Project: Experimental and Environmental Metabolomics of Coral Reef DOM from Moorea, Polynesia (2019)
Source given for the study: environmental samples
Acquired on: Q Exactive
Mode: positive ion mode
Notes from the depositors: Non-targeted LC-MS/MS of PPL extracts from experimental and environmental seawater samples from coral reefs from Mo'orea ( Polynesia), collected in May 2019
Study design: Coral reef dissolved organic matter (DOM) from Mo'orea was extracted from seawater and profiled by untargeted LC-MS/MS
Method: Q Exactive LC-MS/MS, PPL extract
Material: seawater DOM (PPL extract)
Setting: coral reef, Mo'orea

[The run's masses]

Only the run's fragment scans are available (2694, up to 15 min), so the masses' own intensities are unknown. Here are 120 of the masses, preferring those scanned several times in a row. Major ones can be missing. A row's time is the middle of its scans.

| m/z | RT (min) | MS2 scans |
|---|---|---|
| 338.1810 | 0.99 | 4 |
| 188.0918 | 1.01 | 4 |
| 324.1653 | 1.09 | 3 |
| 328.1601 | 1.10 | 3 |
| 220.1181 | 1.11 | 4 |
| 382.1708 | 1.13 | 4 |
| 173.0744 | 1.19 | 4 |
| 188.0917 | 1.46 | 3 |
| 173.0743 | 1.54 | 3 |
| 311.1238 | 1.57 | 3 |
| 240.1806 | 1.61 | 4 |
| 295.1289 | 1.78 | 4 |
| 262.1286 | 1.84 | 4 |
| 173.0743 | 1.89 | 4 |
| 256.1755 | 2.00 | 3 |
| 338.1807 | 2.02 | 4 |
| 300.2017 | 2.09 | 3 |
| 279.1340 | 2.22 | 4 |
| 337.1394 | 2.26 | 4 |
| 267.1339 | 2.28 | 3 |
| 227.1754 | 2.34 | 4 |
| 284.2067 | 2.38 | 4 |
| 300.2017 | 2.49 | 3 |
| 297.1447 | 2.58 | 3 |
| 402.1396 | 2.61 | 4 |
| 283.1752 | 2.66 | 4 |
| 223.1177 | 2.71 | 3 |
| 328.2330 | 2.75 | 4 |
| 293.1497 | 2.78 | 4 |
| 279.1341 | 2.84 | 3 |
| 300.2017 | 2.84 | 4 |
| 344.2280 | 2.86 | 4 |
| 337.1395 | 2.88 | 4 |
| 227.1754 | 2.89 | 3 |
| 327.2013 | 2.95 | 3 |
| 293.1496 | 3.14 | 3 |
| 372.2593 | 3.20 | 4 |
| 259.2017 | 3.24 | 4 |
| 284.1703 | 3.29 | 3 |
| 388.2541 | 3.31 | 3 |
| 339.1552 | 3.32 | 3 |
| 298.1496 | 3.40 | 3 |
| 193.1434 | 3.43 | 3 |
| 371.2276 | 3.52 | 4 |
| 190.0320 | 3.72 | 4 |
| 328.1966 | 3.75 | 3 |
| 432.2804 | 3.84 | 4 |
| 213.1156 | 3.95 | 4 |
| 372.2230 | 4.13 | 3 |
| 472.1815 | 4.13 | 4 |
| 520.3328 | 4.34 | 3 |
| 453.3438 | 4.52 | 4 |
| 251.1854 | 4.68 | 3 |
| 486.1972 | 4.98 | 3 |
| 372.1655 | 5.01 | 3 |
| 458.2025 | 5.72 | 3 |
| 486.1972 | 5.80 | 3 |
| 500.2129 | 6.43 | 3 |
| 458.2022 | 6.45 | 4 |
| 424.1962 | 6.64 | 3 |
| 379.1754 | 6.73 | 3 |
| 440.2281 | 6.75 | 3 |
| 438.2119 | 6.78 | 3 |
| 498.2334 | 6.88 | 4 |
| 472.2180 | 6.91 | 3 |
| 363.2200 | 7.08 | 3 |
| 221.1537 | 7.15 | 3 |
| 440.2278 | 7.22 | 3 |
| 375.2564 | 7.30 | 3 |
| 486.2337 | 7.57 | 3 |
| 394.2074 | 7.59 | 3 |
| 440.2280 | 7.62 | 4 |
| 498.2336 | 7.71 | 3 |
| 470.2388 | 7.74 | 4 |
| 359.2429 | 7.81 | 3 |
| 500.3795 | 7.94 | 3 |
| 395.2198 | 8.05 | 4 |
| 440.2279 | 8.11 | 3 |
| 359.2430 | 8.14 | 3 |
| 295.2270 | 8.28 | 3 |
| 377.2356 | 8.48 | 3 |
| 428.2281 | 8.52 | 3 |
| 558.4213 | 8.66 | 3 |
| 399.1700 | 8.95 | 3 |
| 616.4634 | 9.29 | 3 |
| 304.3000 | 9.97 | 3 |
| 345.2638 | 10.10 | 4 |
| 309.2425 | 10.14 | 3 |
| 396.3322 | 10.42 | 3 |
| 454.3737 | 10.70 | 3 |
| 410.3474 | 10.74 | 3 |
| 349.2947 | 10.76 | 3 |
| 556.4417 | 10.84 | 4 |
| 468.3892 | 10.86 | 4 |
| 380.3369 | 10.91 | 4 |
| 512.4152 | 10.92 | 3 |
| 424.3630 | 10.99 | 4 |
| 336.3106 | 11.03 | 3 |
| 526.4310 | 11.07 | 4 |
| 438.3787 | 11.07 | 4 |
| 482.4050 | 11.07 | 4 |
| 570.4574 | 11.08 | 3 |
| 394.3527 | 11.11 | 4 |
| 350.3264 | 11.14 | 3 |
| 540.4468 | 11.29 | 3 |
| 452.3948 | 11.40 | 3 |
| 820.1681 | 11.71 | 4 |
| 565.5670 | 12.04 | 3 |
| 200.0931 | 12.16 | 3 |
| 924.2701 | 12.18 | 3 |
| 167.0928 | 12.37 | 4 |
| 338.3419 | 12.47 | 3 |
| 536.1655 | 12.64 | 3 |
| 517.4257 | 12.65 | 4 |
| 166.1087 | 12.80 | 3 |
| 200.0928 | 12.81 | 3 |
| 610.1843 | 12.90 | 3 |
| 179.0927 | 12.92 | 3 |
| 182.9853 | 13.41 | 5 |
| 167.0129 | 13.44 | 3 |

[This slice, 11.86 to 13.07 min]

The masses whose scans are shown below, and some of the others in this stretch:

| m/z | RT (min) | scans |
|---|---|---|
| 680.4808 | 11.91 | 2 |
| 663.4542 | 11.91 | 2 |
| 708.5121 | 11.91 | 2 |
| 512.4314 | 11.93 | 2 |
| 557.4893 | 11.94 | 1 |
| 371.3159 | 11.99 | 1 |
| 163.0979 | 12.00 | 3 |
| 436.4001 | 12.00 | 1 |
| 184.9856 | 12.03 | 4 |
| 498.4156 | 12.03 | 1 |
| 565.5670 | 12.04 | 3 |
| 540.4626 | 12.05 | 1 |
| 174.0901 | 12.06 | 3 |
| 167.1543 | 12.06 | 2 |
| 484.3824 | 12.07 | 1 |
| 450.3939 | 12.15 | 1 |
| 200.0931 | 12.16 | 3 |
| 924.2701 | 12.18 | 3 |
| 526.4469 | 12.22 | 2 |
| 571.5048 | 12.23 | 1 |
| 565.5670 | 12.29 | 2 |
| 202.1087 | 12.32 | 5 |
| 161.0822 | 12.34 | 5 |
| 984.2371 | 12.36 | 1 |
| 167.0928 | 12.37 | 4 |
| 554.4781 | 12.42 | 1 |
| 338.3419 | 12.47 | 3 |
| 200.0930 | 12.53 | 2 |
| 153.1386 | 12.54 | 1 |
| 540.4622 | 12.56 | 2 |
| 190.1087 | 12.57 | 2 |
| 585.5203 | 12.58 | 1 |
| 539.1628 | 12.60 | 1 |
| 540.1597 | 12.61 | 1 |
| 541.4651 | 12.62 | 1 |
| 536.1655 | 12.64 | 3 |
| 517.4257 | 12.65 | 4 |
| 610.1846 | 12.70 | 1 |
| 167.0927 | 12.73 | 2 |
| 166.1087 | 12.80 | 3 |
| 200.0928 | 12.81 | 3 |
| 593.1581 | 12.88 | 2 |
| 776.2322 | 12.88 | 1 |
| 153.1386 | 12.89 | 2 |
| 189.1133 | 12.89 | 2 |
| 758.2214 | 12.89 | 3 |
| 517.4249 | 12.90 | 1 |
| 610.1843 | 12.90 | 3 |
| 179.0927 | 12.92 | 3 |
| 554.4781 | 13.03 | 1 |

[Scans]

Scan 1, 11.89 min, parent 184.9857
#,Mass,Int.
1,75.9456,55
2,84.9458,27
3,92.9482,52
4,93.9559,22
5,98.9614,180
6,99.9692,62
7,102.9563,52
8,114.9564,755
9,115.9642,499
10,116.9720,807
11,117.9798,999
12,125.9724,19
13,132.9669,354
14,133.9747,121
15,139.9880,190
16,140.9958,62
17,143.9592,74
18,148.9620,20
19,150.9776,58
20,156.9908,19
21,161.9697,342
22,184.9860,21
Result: Reads as inorganic or metal-containing ion.

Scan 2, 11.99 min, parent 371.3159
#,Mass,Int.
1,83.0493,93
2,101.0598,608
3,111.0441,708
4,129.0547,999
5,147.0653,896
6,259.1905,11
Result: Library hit: Di(2-ethylhexyl) adipate; C22H42O4; [M+H]+; CCCCC(CC)COC(=O)CCCCC(=O)OCC(CC)CCCC.
Assigned peaks:
- m/z 83.0493 C5H7O+
- m/z 101.0598 C5H9O2+
- m/z 111.0441 C6H7O2+
- m/z 129.0547 C6H9O3+
- m/z 147.0653 C6H11O4+
- m/z 259.1905 C14H27O4+ (piece *OC(=O)CCCCC(=O)OCC(CC)CCCC)

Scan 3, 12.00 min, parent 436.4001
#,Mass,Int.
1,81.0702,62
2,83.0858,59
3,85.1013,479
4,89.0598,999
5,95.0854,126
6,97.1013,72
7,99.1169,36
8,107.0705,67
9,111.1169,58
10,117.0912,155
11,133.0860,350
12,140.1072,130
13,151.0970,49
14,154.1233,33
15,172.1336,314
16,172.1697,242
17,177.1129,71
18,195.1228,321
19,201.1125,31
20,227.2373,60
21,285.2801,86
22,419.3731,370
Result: The ion is C24H54NO5+.
Assigned peaks:
- m/z 81.0702 C6H9+
- m/z 83.0858 C6H11+
- m/z 85.1013 C6H13+
- m/z 95.0854 C7H11+
- m/z 97.1013 C7H13+
- m/z 107.0705 C4H11O3+
- m/z 111.1169 C8H15+
- m/z 117.0912 C6H13O2+
- m/z 151.0970 C6H15O4+
- m/z 172.1336 C9H18NO2+
- m/z 172.1697 C10H22NO+
- m/z 195.1228 C8H19O5+
- m/z 227.2373 C15H31O+
- m/z 419.3731 C24H51O5+ (NH3 lost)

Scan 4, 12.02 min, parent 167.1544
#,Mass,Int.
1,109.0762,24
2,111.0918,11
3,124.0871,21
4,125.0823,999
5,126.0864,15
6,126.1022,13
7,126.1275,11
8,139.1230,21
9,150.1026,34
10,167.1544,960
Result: Best ion formula, uncertain: C10H19N2+. The call may need more than this one scan.

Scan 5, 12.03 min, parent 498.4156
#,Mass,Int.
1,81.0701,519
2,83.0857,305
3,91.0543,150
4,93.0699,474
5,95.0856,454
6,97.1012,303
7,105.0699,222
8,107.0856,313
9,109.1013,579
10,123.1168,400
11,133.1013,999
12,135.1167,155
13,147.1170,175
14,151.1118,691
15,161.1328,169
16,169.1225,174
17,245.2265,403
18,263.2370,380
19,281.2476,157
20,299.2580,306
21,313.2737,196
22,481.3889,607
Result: Likely formula C29H52O5 ([M+NH4]+, ion C29H56NO5+).
Assigned peaks:
- m/z 81.0701 C6H9+
- m/z 83.0857 C6H11+
- m/z 91.0543 C7H7+
- m/z 93.0699 C7H9+
- m/z 95.0856 C7H11+
- m/z 97.1012 C7H13+
- m/z 105.0699 C8H9+
- m/z 107.0856 C8H11+
- m/z 109.1013 C8H13+
- m/z 123.1168 C9H15+
- m/z 133.1013 C10H13+
- m/z 135.1167 C10H15+
- m/z 147.1170 C11H15+
- m/z 151.1118 C10H15O+
- m/z 161.1328 C12H17+
- m/z 169.1225 C10H17O2+
- m/z 245.2265 C18H29+
- m/z 263.2370 C18H31O+
- m/z 281.2476 C18H33O2+
- m/z 299.2580 C18H35O3+ (C11H21NO2 lost)
- m/z 313.2737 C19H37O3+ (C10H19NO2 lost)
- m/z 481.3889 C29H53O5+ (NH3 lost)

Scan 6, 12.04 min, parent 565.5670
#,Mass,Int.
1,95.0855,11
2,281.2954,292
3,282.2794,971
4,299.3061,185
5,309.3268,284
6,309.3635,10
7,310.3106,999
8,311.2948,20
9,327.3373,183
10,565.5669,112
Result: [M+H]+ of C36H72N2O2; probably N-[2-(hexadecanoylamino)ethyl]octadecanamide, CCCCCCCCCCCCCCCCCC(=O)NCCNC(=O)CCCCCCCCCCCCCCC or a near isomer. Class: Fatty Acyls.
Assigned peaks:
- m/z 281.2954 C18H37N2+
- m/z 282.2794 C18H36NO+
- m/z 299.3061 C18H39N2O+
- m/z 309.3268 C20H41N2+
- m/z 310.3106 C20H40NO+
- m/z 327.3373 C20H43N2O+
- m/z 565.5669 precursor

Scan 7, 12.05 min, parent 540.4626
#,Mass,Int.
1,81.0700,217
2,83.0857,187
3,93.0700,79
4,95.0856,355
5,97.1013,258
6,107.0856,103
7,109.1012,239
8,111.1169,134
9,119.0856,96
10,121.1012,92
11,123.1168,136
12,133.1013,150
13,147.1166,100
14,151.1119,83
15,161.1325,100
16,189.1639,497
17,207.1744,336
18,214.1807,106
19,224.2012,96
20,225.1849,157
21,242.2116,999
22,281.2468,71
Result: Best ion formula, uncertain: C32H62NO5+.
Assigned peaks:
- m/z 81.0700 C6H9+
- m/z 83.0857 C6H11+
- m/z 93.0700 C7H9+
- m/z 95.0856 C7H11+
- m/z 97.1013 C7H13+
- m/z 107.0856 C8H11+
- m/z 109.1012 C8H13+
- m/z 111.1169 C8H15+
- m/z 119.0856 C9H11+
- m/z 121.1012 C9H13+
- m/z 123.1168 C9H15+
- m/z 133.1013 C10H13+
- m/z 147.1166 C11H15+
- m/z 151.1119 C10H15O+
- m/z 161.1325 C12H17+
- m/z 189.1639 C14H21+
- m/z 207.1744 C14H23O+
- m/z 214.1807 C12H24NO2+
- m/z 224.2012 C14H26NO+
- m/z 225.1849 C14H25O2+
- m/z 242.2116 C14H28NO2+
- m/z 281.2468 C18H33O2+

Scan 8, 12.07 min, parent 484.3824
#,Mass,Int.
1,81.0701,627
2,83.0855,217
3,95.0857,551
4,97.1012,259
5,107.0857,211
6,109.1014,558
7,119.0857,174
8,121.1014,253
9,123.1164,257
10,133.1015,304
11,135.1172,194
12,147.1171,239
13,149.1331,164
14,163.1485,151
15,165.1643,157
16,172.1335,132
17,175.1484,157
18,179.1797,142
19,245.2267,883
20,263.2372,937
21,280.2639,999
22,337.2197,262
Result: Best ion formula, uncertain: C24H54NO8+. This scan alone may not settle the call.
Possible structures for C24H50O8 [M+NH4]+ (probability):
- CCCCCCCCCCOCCOCCOCCOCCOCCOCCOCCO (0.27)
- other (0.73)
Assigned peaks:
- m/z 81.0701 C6H9+
- m/z 83.0855 C6H11+
- m/z 95.0857 C7H11+
- m/z 97.1012 C7H13+
- m/z 107.0857 C8H11+
- m/z 109.1014 C8H13+
- m/z 119.0857 C9H11+
- m/z 121.1014 C9H13+
- m/z 123.1164 C9H15+
- m/z 133.1015 C10H13+
- m/z 135.1172 C10H15+
- m/z 147.1171 C11H15+
- m/z 149.1331 C11H17+
- m/z 163.1485 C12H19+
- m/z 165.1643 C12H21+
- m/z 172.1335 C9H18NO2+
- m/z 175.1484 C13H19+
- m/z 179.1797 C13H23+
- m/z 245.2267 C18H29+
- m/z 263.2372 C18H31O+

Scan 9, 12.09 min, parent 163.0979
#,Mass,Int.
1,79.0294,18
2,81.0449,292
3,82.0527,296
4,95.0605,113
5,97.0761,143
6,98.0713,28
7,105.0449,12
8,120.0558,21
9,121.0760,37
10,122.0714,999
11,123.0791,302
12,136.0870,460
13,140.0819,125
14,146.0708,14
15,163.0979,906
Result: The ion is C8H11N4+.
Assigned peaks:
- m/z 81.0449 C4H5N2+ (C4H6N2 lost)
- m/z 95.0605 C5H7N2+ (C3H4N2 lost)
- m/z 97.0761 C5H9N2+ (C3H2N2 lost)
- m/z 122.0714 C6H8N3+ (C2H3N lost)
- m/z 123.0791 C6H9N3+•
- m/z 136.0870 C7H10N3+ (HCN lost)
- m/z 163.0979 precursor

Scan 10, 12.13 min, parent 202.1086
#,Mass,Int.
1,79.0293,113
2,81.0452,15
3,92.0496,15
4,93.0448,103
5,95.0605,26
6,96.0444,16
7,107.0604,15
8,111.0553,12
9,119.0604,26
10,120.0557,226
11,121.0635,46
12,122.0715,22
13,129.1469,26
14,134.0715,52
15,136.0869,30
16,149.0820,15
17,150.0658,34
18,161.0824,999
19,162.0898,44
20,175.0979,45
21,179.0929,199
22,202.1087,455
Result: The ion is C10H12N5+.
Assigned peaks:
- m/z 79.0293 C4H3N2+ (C6H9N3 lost)
- m/z 93.0448 C5H5N2+ (C5H7N3 lost)
- m/z 120.0557 C6H6N3+ (C4H6N2 lost)
- m/z 134.0715 C7H8N3+ (C3H4N2 lost)
- m/z 161.0824 C8H9N4+ (C2H3N lost)
- m/z 175.0979 C9H11N4+ (HCN lost)
- m/z 202.1087 precursor

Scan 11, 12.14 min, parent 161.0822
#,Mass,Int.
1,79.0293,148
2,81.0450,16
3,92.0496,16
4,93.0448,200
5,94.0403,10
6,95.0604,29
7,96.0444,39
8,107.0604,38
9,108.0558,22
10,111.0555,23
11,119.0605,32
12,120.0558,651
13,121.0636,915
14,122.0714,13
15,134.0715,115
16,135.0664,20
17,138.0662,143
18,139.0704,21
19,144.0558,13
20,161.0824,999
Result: The ion is C8H9N4+.
Assigned peaks:
- m/z 79.0293 C4H3N2+ (C4H6N2 lost)
- m/z 93.0448 C5H5N2+ (C3H4N2 lost)
- m/z 107.0604 C6H7N2+ (C2H2N2 lost)
- m/z 120.0558 C6H6N3+ (C2H3N lost)
- m/z 121.0636 C6H7N3+•
- m/z 134.0715 C7H8N3+ (HCN lost)
- m/z 161.0824 precursor

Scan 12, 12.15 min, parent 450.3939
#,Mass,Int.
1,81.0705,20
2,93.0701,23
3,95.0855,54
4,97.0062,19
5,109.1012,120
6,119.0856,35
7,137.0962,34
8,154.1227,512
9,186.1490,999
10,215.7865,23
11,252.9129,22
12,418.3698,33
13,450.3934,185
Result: Likely formula C28H51NO3 ([M+H]+, ion C28H52NO3+).
Possible structures for C28H51NO3 [M+H]+ (probability):
- CCCCCCCCC=CCCCCCCCC(=O)NCC1(CC(=O)OC)CCCCC1 (in silico) (0.15)
- other (0.85)
Assigned peaks:
- m/z 95.0855 C7H11+
- m/z 109.1012 C8H13+
- m/z 154.1227 C9H16NO+
- m/z 186.1490 C10H20NO2+
- m/z 450.3934 precursor

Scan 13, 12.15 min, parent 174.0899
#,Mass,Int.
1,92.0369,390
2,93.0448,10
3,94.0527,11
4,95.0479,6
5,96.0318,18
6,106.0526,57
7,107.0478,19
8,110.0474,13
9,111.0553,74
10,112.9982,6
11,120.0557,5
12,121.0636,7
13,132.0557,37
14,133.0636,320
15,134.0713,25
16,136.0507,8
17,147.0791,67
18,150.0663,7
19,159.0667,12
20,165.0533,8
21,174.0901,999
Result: Neutral losses: HCN to 147.0791. Fragments with one fitting formula: 134.0713 C7H8N3+, 132.0557 C7H6N3+. No confident formula. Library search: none.

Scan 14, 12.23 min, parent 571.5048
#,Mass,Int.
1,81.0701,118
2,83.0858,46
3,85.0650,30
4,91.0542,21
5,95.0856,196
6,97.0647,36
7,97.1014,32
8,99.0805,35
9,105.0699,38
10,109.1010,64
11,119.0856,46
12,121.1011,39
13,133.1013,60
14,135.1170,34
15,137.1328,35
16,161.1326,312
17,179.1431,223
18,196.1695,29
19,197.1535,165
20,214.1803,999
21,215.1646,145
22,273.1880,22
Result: Ranked ion formulas (unconfirmed): C33H67N2O5+ 0.81. Assuming C33H67N2O5+: assigned ions: 215.1646 C12H23O3+, 214.1803 C12H24NO2+, 197.1535 C12H21O2+, 179.1431 C12H19O+, 161.1326 C12H17+, 133.1013 C10H13+, 119.0856 C9H11+, 109.1010 C8H13+, 95.0856 C7H11+, 83.0858 C6H11+, 81.0701 C6H9+. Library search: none.

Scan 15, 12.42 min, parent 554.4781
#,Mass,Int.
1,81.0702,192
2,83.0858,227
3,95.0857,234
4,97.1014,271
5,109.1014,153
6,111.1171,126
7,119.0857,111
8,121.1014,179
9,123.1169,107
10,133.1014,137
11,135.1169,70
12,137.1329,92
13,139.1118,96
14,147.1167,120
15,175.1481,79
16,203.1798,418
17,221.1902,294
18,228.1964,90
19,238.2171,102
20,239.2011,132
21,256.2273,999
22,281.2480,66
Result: Best ion formula, uncertain: C33H64NO5+.
Assigned peaks:
- m/z 81.0702 C6H9+
- m/z 83.0858 C6H11+
- m/z 95.0857 C7H11+
- m/z 97.1014 C7H13+
- m/z 109.1014 C8H13+
- m/z 111.1171 C8H15+
- m/z 119.0857 C9H11+
- m/z 121.1014 C9H13+
- m/z 123.1169 C9H15+
- m/z 133.1014 C10H13+
- m/z 135.1169 C10H15+
- m/z 137.1329 C10H17+
- m/z 139.1118 C9H15O+
- m/z 147.1167 C11H15+
- m/z 175.1481 C13H19+
- m/z 203.1798 C15H23+
- m/z 221.1902 C15H25O+
- m/z 228.1964 C13H26NO2+
- m/z 238.2171 C15H28NO+
- m/z 239.2011 C15H27O2+
- m/z 256.2273 C15H30NO2+
- m/z 281.2480 C18H33O2+

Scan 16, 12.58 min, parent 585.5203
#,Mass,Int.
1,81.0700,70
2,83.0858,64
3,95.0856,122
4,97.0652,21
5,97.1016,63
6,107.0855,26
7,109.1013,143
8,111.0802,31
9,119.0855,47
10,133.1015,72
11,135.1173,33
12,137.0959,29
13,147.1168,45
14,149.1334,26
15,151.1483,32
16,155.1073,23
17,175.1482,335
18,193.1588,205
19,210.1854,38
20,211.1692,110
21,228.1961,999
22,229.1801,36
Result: Ranked ion formulas (unconfirmed): C34H69N2O5+ 0.81. Assuming C34H69N2O5+: assigned ions: 228.1961 C13H26NO2+, 211.1692 C13H23O2+, 193.1588 C13H21O+, 175.1482 C13H19+, 147.1168 C11H15+, 133.1015 C10H13+, 119.0855 C9H11+, 109.1013 C8H13+, 97.1016 C7H13+, 95.0856 C7H11+, 83.0858 C6H11+, 81.0700 C6H9+. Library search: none.

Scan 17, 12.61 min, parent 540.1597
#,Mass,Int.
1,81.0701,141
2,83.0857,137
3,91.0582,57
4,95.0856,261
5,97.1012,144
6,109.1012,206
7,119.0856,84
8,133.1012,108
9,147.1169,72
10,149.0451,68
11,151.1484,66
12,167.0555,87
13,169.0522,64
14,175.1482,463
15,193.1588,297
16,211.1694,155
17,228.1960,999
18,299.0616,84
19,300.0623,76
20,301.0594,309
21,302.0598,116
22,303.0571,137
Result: Fragments with one fitting formula: 151.1484 C11H19+, 147.1169 C11H15+, 133.1012 C10H13+, 119.0856 C9H11+, 109.1012 C8H13+, 97.1012 C7H13+, 95.0856 C7H11+, 83.0857 C6H11+, 81.0701 C6H9+. No confident formula. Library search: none.

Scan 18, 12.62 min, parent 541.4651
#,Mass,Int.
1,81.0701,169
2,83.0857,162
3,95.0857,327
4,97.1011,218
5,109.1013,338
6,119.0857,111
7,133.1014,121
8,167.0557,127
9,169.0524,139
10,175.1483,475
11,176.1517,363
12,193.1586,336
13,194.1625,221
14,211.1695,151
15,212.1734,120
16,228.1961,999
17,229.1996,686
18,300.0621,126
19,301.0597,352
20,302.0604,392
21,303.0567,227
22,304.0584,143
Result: Fragments with one fitting formula: 133.1014 C10H13+, 119.0857 C9H11+, 109.1013 C8H13+, 97.1011 C7H13+, 95.0857 C7H11+, 83.0857 C6H11+, 81.0701 C6H9+. No confident formula. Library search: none.

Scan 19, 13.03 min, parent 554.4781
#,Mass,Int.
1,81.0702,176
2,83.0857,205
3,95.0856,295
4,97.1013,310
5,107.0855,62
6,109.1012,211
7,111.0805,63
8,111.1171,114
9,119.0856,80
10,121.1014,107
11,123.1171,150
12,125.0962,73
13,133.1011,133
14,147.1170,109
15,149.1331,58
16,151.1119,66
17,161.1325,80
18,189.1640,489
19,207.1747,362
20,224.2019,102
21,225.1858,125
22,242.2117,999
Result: Best ion formula, uncertain: C33H64NO5+.
Assigned peaks:
- m/z 81.0702 C6H9+
- m/z 83.0857 C6H11+
- m/z 95.0856 C7H11+
- m/z 97.1013 C7H13+
- m/z 107.0855 C8H11+
- m/z 109.1012 C8H13+
- m/z 111.0805 C7H11O+
- m/z 111.1171 C8H15+
- m/z 119.0856 C9H11+
- m/z 121.1014 C9H13+
- m/z 123.1171 C9H15+
- m/z 125.0962 C8H13O+
- m/z 133.1011 C10H13+
- m/z 147.1170 C11H15+
- m/z 149.1331 C11H17+
- m/z 151.1119 C10H15O+
- m/z 161.1325 C12H17+
- m/z 189.1640 C14H21+
- m/z 207.1747 C14H23O+
- m/z 224.2019 C14H26NO+
- m/z 225.1858 C14H25O2+
- m/z 242.2117 C14H28NO2+

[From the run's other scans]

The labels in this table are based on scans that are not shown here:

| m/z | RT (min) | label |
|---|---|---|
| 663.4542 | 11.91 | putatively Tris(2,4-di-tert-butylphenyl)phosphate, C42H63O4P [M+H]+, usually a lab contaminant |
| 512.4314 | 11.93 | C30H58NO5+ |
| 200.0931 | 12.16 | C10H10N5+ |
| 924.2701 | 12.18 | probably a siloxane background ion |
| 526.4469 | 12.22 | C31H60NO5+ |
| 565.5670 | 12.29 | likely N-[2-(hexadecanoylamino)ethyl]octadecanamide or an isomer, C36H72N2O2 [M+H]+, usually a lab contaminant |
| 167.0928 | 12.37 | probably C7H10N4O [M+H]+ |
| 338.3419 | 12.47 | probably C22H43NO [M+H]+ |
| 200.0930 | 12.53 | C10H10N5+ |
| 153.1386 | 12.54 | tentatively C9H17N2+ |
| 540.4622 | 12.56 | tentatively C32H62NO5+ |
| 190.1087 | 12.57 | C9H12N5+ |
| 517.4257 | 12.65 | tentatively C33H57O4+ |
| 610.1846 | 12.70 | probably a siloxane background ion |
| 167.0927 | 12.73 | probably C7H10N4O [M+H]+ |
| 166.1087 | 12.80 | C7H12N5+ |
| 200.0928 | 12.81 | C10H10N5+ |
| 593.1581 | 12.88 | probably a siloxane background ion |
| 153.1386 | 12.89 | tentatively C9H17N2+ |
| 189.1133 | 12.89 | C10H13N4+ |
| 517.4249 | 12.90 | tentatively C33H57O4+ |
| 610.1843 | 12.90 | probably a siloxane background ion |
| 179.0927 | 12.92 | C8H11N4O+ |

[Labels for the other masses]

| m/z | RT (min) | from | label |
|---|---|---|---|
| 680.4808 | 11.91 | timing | probably [M+NH4]+ of the molecule that gives 663.4542 (putatively Tris(2,4-di-tert-butylphenyl)phosphate), usually a lab contaminant |
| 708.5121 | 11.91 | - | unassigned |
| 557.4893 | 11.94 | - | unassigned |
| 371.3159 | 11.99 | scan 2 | putatively Di(2-ethylhexyl) adipate, C22H42O4 [M+H]+, usually a lab contaminant |
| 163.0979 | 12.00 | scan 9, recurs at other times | C8H11N4+ (perhaps background, or a peak's tail) |
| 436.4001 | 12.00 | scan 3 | C24H54NO5+ |
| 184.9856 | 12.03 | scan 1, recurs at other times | probably an inorganic or metal-containing ion (perhaps background, or a peak's tail) |
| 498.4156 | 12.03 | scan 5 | probably C29H52O5 [M+NH4]+ |
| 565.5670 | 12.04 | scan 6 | likely N-[2-(hexadecanoylamino)ethyl]octadecanamide or an isomer, C36H72N2O2 [M+H]+, usually a lab contaminant |
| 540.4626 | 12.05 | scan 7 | tentatively C32H62NO5+ |
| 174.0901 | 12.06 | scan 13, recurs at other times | unassigned (perhaps background, or a peak's tail) |
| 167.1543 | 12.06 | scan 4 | tentatively C10H19N2+ |
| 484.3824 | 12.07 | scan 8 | tentatively C24H54NO8+ |
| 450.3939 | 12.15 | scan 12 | probably C28H51NO3 [M+H]+ |
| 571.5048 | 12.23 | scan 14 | unassigned |
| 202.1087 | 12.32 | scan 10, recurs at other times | C10H12N5+ (perhaps background, or a peak's tail) |
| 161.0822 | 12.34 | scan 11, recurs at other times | C8H9N4+ (perhaps background, or a peak's tail) |
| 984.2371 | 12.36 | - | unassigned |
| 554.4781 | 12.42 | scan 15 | tentatively C33H64NO5+ |
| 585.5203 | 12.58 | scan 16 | unassigned |
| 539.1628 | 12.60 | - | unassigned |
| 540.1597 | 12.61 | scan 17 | unassigned |
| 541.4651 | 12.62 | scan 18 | unassigned |
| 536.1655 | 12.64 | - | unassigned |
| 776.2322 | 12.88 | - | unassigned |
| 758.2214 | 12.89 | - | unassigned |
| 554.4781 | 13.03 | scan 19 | tentatively C33H64NO5+ |

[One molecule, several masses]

- At 11.91 min, 2 masses probably come from one molecule, putatively Tris(2,4-di-tert-butylphenyl)phosphate (C42H63O4P), usually a lab contaminant: 663.4542 [M+H]+ and 680.4808 [M+NH4]+.